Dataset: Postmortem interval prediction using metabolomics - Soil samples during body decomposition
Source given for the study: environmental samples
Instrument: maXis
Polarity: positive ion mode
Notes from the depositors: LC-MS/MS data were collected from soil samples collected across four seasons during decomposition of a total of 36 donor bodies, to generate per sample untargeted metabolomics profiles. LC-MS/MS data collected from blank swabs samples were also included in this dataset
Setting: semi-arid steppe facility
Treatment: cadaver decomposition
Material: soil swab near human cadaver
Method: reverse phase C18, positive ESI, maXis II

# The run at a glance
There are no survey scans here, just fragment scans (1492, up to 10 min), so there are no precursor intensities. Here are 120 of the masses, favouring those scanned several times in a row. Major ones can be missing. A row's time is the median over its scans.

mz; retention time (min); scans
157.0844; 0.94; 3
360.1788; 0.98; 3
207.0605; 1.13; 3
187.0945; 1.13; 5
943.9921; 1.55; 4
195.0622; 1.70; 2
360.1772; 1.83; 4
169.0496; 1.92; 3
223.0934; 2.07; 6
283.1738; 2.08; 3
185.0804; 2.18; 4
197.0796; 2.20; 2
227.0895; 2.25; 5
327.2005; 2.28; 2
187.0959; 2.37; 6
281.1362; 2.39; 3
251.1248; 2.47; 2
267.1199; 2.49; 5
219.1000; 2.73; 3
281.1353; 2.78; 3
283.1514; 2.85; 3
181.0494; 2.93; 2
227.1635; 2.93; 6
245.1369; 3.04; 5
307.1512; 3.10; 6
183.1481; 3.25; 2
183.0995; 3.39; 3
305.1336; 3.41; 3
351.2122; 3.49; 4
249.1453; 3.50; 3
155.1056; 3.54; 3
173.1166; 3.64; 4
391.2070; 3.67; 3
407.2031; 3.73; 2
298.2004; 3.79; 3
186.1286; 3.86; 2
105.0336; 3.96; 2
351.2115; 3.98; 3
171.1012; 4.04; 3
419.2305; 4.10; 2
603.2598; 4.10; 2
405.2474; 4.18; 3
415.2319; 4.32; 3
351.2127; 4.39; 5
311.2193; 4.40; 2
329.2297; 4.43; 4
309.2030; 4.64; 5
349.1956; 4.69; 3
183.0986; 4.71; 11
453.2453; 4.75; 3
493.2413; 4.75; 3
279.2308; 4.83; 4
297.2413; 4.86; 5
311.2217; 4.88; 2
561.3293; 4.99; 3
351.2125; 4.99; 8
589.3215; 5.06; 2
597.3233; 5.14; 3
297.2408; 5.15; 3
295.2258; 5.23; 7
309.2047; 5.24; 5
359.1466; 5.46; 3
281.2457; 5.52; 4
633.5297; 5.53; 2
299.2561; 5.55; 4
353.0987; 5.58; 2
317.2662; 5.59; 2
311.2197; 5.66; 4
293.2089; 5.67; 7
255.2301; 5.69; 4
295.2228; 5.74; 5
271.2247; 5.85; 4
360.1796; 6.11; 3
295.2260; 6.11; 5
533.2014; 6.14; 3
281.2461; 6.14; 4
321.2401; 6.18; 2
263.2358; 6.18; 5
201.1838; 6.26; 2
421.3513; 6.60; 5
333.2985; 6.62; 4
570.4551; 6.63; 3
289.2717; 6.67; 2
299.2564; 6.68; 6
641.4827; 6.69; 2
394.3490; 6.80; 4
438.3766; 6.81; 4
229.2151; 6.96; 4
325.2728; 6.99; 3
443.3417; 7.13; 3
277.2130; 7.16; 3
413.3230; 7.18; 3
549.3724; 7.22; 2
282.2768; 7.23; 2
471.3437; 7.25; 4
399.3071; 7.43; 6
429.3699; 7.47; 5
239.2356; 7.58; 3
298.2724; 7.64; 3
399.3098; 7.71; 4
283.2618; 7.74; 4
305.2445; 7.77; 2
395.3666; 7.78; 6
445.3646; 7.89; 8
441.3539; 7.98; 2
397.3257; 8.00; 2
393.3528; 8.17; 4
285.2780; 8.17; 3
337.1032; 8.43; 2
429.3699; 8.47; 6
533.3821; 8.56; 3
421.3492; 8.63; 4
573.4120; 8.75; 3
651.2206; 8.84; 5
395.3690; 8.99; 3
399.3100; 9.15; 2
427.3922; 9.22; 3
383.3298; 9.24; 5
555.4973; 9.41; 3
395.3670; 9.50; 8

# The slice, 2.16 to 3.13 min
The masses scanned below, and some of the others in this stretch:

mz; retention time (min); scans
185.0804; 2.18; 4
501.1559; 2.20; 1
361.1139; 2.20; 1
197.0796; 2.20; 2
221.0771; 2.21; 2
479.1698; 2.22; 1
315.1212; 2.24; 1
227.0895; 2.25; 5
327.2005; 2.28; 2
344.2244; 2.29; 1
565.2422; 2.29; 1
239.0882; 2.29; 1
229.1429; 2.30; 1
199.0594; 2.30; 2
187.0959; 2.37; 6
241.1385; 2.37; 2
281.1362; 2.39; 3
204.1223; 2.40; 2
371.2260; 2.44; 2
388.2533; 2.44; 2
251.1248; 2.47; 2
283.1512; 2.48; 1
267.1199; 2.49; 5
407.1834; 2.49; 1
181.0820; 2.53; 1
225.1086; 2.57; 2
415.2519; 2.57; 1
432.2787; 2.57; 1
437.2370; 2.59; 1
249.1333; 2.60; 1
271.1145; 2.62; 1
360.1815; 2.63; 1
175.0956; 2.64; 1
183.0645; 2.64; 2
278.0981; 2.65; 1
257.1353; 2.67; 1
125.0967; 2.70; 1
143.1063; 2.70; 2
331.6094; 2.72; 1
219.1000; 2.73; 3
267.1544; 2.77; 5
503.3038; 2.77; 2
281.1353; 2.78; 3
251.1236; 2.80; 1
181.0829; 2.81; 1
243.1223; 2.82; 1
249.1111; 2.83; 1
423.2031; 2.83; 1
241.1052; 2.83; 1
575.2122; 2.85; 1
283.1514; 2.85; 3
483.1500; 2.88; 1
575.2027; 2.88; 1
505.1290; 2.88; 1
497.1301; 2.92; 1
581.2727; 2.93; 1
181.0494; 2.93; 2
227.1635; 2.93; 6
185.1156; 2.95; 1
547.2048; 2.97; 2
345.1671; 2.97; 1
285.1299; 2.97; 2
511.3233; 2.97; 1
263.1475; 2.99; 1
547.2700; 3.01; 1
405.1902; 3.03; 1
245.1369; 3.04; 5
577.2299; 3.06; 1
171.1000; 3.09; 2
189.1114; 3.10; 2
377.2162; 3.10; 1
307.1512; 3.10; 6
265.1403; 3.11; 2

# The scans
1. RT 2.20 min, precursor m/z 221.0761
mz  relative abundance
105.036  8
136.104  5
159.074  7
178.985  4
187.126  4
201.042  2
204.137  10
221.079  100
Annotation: Ion formula probably C10H14NaO4+. Another ion of the same compound would help confirm this.

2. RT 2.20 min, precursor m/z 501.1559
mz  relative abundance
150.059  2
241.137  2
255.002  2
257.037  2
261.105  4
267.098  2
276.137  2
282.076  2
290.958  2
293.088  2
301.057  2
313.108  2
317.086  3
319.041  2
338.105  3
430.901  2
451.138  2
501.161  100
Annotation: Ion formula probably C20H30NaO13+. Another ion of the same compound would help confirm this. (p = 0.87)

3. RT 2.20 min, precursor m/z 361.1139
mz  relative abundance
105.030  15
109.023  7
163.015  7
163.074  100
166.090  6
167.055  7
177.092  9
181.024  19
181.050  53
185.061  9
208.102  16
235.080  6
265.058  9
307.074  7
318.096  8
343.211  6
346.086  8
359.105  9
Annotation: Neutral losses: C6H12O6 to 181.050. Candidate ion formulas, none certain: C14H22N2O7P+ 0.50. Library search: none.

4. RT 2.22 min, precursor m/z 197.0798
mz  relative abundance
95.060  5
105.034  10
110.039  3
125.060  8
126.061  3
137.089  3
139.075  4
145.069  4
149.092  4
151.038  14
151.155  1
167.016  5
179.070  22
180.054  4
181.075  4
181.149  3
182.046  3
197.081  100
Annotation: Neutral losses: H2O to 179.070, C2H6O to 151.038. Ion C10H13O4+, likely [M+H]+ of C10H12O4; structure open. (p = 0.80)

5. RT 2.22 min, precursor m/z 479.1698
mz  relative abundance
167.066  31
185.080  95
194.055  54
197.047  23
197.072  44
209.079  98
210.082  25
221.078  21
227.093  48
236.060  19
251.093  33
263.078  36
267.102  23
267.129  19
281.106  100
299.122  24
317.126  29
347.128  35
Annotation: Neutral losses: C5H8O4 to 347.128. The ion is C20H31O13+. This scan alone may not settle the call. (p = 0.94)

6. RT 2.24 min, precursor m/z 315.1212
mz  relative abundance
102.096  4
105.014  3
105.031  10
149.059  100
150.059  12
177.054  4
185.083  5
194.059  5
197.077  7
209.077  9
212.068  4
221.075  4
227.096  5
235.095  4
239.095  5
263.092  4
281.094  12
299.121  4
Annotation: Ion formula probably C18H19O5+. (p = 0.51).
Chance of each structure for C18H18O5 [M+H]+:
Diethylene glycol dibenzoate, O=C(OCCOCCOC(=O)c1ccccc1)c1ccccc1 0.43
not listed 0.57

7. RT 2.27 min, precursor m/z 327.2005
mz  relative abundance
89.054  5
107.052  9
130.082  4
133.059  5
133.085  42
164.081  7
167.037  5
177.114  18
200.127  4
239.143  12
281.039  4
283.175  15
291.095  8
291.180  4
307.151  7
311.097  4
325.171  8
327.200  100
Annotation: [M+H]+ of C14H30O8; best candidate, uncertain: heptaethylene glycol, OCCOCCOCCOCCOCCOCCOCCO. (p = 0.62).
Chance of each structure for C14H30O8 [M+H]+:
heptaethylene glycol, OCCOCCOCCOCCOCCOCCOCCO 0.62
CCOC(O)COCCOCCOCCOCCOCCO 0.07
not listed 0.31

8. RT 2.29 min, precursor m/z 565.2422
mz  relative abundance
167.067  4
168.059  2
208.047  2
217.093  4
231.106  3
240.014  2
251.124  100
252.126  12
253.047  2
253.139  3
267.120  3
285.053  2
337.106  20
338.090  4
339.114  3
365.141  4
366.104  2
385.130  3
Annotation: Ion formula probably C30H38NaO9+. (p = 0.57)

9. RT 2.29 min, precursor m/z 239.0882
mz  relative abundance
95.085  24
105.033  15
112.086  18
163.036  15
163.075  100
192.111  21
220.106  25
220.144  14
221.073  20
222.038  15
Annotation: Formula: undetermined. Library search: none.

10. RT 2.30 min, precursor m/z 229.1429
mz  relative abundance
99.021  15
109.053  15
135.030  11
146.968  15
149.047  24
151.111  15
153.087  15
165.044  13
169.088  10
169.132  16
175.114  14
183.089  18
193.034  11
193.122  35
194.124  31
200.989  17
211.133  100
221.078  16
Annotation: Neutral losses: H2O to 211.133, 2 H2O to 193.122. Ion formula probably C12H21O4+. This scan alone may not settle the call.

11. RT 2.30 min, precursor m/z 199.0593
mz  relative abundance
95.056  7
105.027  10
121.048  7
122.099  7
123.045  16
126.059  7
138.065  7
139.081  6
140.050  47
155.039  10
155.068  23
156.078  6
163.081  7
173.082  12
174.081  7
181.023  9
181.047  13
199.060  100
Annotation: Ion C9H11O5+, likely [M+H]+ of C9H10O5; structure open.

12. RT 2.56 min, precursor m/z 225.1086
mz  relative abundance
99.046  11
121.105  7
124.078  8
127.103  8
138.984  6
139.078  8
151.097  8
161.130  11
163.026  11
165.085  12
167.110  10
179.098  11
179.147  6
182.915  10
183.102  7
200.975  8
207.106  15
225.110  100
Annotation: Ion formula probably C12H17O4+. The call may need more than this one scan.

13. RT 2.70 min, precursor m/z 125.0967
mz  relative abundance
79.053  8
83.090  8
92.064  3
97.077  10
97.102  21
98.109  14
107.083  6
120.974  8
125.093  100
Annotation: Neutral losses: CO to 97.102. Small ions: 97.102 C7H13+, 97.077 C5H9N2+. Formula: undetermined. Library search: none.

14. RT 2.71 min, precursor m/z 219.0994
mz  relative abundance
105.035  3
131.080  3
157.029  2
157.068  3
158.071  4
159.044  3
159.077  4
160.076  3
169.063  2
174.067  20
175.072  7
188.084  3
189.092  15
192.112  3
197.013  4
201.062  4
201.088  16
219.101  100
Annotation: Neutral losses: H2O to 201.088. Assigned ions: 189.092 C12H13O2+, 169.063 C12H9O+, 159.044 C10H7O2+. Ion formula probably C13H15O3+.

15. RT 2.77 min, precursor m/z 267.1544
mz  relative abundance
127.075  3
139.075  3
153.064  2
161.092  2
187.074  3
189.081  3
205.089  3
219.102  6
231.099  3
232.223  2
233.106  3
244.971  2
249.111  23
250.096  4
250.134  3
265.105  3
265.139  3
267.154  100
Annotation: Ion formula probably C13H24NaO4+. This scan alone may not settle the call.

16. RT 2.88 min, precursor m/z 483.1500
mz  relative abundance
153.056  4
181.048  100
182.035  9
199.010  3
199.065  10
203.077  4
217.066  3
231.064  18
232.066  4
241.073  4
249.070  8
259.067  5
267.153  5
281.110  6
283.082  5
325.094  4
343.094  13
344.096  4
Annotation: Ion C22H27O12+, likely [M+H]+ of C22H26O12; structure open. (p = 0.85). Class: Tannins. This scan alone may not settle the call.
Chance of each structure for C22H26O12 [M+H]+:
4-Hydroxy-2-methoxyphenol 1-O-(6-O-syringoyl)glucoside, COc1cc(O)ccc1OC1OC(COC(=O)c2cc(OC)c(O)c(OC)c2)C(O)C(O)C1O 0.16
COc1cc(OC2OC(COC(=O)c3cc(OC)c(O)c(OC)c3)C(O)C(O)C2O)ccc1O 0.09
not listed 0.75

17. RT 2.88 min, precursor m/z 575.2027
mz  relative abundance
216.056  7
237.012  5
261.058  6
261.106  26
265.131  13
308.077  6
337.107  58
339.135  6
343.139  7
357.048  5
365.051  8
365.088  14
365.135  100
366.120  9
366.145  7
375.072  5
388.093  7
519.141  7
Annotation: Ion formula probably C27H36NaO12+. This scan alone may not settle the call. (p = 0.54)

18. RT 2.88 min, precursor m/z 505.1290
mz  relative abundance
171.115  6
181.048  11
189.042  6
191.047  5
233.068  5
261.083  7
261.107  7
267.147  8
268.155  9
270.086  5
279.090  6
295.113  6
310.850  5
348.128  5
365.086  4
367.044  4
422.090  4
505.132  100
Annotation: Comes out with scan 16, and together they fit one molecule, C22H26O12, as [M+H]+ there and [M+Na]+ here. The ion is then C22H26NaO12+.

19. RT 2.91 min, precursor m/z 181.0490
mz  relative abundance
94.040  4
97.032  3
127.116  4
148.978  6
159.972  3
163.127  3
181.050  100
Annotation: The ion is C9H9O4+. This scan alone may not settle the call.

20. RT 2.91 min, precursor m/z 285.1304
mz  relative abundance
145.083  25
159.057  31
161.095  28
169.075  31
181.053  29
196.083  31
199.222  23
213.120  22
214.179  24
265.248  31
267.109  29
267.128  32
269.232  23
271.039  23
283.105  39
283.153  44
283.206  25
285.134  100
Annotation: Formula: undetermined. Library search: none.

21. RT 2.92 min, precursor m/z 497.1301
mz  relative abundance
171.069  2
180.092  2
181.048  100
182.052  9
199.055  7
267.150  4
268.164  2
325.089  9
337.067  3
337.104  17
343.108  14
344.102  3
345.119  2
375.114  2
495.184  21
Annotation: Peaks explained: 337.104 C20H17O5+, 325.089 C15H17O8+, 181.048 C9H9O4+. Tentatively COc1cc(C(=O)OCC2OC(Oc3cc(C(=O)O)ccc3O)C(O)C(O)C2O)cc(OC)c1O or a related isomer (C22H24O13, [M+H]+). (p = 0.52)

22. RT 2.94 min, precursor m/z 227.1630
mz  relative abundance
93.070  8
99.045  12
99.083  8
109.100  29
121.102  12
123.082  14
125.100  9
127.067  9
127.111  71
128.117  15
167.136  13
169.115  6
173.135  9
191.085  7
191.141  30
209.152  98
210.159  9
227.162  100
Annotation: Ion C13H23O3+, likely [M+H]+ of C13H22O3; structure open. (p = 0.91)

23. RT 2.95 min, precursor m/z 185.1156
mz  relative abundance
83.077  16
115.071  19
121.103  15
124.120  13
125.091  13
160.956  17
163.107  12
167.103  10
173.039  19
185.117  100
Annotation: Ion formula probably C10H17O3+. This scan alone may not settle the call.

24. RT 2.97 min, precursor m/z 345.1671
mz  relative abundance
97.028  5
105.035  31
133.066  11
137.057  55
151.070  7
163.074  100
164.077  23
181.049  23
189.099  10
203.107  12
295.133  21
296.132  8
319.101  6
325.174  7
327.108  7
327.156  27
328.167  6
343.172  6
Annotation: Neutral losses: H2O to 327.156. Assigned product ions: 327.156 C20H23O4+, 181.049 C9H9O4+, 163.074 C10H11O2+, 105.035 C7H5O+. Ion C20H25O5+, likely [M+H]+ of C20H24O5; structure open. (p = 0.87).
Chance of each structure:
Secoisolariciresinol, COc1cc(CC(CO)C(CO)Cc2ccc(O)c(OC)c2)ccc1O as [M+H-H2O]+ 0.09
3,4-Divanillyltetrahydrofuran, COc1cc(CC2COCC2Cc2ccc(O)c(OC)c2)ccc1O as [M+H]+ 0.07
not listed 0.84

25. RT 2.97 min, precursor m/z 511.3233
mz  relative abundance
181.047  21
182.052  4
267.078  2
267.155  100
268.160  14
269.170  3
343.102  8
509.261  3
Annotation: The ion is C26H48NaO8+. (p = 0.98)

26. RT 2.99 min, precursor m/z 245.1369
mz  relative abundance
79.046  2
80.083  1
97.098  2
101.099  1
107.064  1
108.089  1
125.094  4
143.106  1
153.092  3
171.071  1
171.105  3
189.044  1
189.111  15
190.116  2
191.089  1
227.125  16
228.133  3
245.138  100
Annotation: Neutral losses: H2O to 227.125. Ion formula probably C12H21O5+. Another ion of the same compound would help confirm this. (p = 0.72)

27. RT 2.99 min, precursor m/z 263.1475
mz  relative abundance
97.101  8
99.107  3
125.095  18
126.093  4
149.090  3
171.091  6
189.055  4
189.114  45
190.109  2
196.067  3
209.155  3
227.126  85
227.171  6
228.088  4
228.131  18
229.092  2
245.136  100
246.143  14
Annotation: Neutral losses: H2O to 245.136, 2 H2O to 227.126. Tentatively the lipid MG 9:1;O2 (C12H22O6, [M+H]+). (p = 0.50)

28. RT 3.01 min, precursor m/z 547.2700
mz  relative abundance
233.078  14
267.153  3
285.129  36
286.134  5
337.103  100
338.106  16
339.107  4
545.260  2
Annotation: Elutes with scan 27, and the two masses fit one molecule, C12H22O6, as [M+H]+ there and [2M+Na]+ here. The ion is then C24H44NaO12+.

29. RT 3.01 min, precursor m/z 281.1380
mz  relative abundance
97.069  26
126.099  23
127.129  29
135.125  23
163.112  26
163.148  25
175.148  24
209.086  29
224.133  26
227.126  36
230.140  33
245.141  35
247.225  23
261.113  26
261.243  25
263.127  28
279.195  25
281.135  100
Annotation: Neutral losses: H2O to 263.127. Fragments: 263.127 C15H19O4+, 227.126 C12H19O4+, 163.148 C12H19+, 163.112 C11H15O+. Ion formula probably C15H21O5+. Much of the strong signal is not assigned to this ion.

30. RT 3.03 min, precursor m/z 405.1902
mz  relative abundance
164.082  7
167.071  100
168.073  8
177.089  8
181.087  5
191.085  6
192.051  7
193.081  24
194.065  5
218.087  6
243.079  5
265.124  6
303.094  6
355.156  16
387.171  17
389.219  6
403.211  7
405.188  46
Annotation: The ion is C22H29O7+. (p = 0.92).
Chance of each structure for C22H28O7 [M+H]+:
COc1cc(CCC(=O)CC(O)CCc2cc(OC)c(O)c(OC)c2)ccc1O 0.10
not listed 0.90

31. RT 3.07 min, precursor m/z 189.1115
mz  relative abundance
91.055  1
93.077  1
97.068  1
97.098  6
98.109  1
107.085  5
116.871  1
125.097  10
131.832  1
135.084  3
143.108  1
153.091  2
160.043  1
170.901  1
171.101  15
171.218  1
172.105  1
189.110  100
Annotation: Losses: H2O (water) to 171.101. [M+H]+, C9H16O4, O=C(O)CCCCCCCC(=O)O, Azelaic acid [level 2] Stereochemistry is not determined.

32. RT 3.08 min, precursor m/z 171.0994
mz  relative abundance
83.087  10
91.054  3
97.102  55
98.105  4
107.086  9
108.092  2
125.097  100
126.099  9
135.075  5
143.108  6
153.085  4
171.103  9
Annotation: Comes out with scan 31, and the two masses fit one molecule, C9H16O4, as [M+H]+ there and [M+H-H2O]+ here. So this ion is probably C9H15O3+.

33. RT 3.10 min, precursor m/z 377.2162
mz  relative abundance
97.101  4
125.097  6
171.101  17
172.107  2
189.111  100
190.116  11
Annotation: Comes out with scan 31, and the two masses fit one molecule, C9H16O4, as [M+H]+ there and [2M+H]+ here. So this ion is probably C18H33O8+.

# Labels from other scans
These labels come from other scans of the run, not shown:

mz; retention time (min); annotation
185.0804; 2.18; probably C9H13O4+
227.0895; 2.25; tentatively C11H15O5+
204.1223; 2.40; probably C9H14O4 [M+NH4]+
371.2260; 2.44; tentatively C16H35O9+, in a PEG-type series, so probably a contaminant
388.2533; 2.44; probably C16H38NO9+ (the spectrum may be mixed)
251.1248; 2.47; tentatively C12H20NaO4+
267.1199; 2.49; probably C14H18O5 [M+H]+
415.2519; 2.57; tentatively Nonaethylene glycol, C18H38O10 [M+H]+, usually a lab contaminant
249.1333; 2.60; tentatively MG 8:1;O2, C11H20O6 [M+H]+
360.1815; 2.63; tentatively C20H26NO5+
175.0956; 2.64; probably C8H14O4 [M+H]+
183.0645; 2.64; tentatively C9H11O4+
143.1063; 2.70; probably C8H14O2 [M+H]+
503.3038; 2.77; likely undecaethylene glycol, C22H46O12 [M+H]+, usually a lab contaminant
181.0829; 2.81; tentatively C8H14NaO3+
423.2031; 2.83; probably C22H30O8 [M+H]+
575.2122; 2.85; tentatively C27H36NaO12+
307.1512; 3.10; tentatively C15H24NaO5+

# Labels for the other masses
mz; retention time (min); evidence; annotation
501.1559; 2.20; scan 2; tentatively C20H30NaO13+
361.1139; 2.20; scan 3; not assigned
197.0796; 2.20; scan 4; probably C10H12O4 [M+H]+
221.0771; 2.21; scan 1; tentatively C10H14NaO4+
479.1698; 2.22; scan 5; probably C20H31O13+
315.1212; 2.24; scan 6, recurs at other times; tentatively C18H19O5+ (perhaps background, or a peak's tail)
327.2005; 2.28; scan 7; tentatively heptaethylene glycol, C14H30O8 [M+H]+, usually a lab contaminant
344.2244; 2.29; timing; probably [M+NH4]+ of the molecule that gives 327.2005 (tentatively heptaethylene glycol), usually a lab contaminant
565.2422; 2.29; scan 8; tentatively C30H38NaO9+
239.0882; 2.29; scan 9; not assigned
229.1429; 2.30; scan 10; tentatively C12H21O4+
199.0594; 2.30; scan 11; probably C9H10O5 [M+H]+
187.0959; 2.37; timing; probably [M+H]+ of the molecule that gives 204.1223 (C9H14O4)
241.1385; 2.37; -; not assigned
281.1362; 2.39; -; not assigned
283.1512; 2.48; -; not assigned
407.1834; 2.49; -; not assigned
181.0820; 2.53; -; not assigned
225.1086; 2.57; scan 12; tentatively C12H17O4+
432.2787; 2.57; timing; probably [M+NH4]+ of the molecule that gives 415.2519 (tentatively Nonaethylene glycol), usually a lab contaminant
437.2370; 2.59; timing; probably [M+Na]+ of the molecule that gives 415.2519 (tentatively Nonaethylene glycol), usually a lab contaminant
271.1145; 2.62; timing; probably [M+Na]+ of the molecule that gives 249.1333 (tentatively MG 8:1;O2)
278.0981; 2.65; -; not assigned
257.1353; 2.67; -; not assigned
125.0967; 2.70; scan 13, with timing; probably [M+H-H2O]+ of the molecule that gives 143.1063 (C8H14O2)
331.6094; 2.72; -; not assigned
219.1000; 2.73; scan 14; tentatively C13H15O3+
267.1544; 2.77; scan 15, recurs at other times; tentatively C13H24NaO4+ (perhaps background, or a peak's tail)
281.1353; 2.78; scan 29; tentatively C15H21O5+ (the spectrum may be mixed)
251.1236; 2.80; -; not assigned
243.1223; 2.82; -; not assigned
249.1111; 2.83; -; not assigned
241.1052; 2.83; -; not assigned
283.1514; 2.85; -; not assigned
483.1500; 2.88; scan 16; probably C22H26O12 [M+H]+
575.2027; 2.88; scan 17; tentatively C27H36NaO12+
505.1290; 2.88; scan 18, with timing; probably [M+Na]+ of the molecule that gives 483.1500 (C22H26O12)
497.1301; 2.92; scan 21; tentatively COc1cc(C(=O)OCC2OC(Oc3cc(C(=O)O)ccc3O)C(O)C(O)C2O)cc(OC)c1O or an isomer, C22H24O13 [M+H]+
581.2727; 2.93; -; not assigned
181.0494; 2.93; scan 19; probably C9H9O4+
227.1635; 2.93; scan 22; probably C13H22O3 [M+H]+
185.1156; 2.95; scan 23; tentatively C10H17O3+
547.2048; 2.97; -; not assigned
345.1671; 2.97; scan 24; probably C20H24O5 [M+H]+
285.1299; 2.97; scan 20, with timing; probably [M+Na]+ of the molecule that gives 263.1475 (tentatively MG 9:1;O2)
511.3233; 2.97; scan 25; C26H48NaO8+
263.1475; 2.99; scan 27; tentatively MG 9:1;O2, C12H22O6 [M+H]+
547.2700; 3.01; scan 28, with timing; probably [2M+Na]+ of the molecule that gives 263.1475 (tentatively MG 9:1;O2)
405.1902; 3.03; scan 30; C22H29O7+
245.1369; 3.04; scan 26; tentatively C12H21O5+
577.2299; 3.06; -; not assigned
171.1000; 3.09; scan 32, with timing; probably [M+H-H2O]+ of the molecule that gives 189.1114 (putatively Azelaic acid)
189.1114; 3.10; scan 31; putatively Azelaic acid, C9H16O4 [M+H]+
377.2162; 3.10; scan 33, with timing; probably [2M+H]+ of the molecule that gives 189.1114 (putatively Azelaic acid)
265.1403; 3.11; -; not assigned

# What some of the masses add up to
- At 2.28 min, 2 masses probably come from one molecule, tentatively heptaethylene glycol (C14H30O8), usually a lab contaminant: 327.2005 [M+H]+ and 344.2244 [M+NH4]+.
- At 2.40 min, 2 masses probably come from one molecule, C9H14O4: 204.1223 [M+NH4]+ and 187.0959 [M+H]+.
- At 2.57 min, 3 masses probably come from one molecule, tentatively Nonaethylene glycol (C18H38O10), usually a lab contaminant: 415.2519 [M+H]+, 437.2370 [M+Na]+ and 432.2787 [M+NH4]+.
- At 2.60 min, 2 masses probably come from one molecule, tentatively MG 8:1;O2 (C11H20O6): 249.1333 [M+H]+ and 271.1145 [M+Na]+.
- At 2.70 min, 2 masses probably come from one molecule, C8H14O2: 143.1063 [M+H]+ and 125.0967 [M+H-H2O]+.
- At 2.88 min, 2 masses probably come from one molecule, C22H26O12: 483.1500 [M+H]+ and 505.1290 [M+Na]+.
- At 2.99 min, 3 masses probably come from one molecule, tentatively MG 9:1;O2 (C12H22O6): 263.1475 [M+H]+, 285.1299 [M+Na]+ and 547.2700 [2M+Na]+.
- At 3.10 min, 3 masses probably come from one molecule, putatively Azelaic acid (C9H16O4): 189.1114 [M+H]+, 171.1000 [M+H-H2O]+ and 377.2162 [2M+H]+.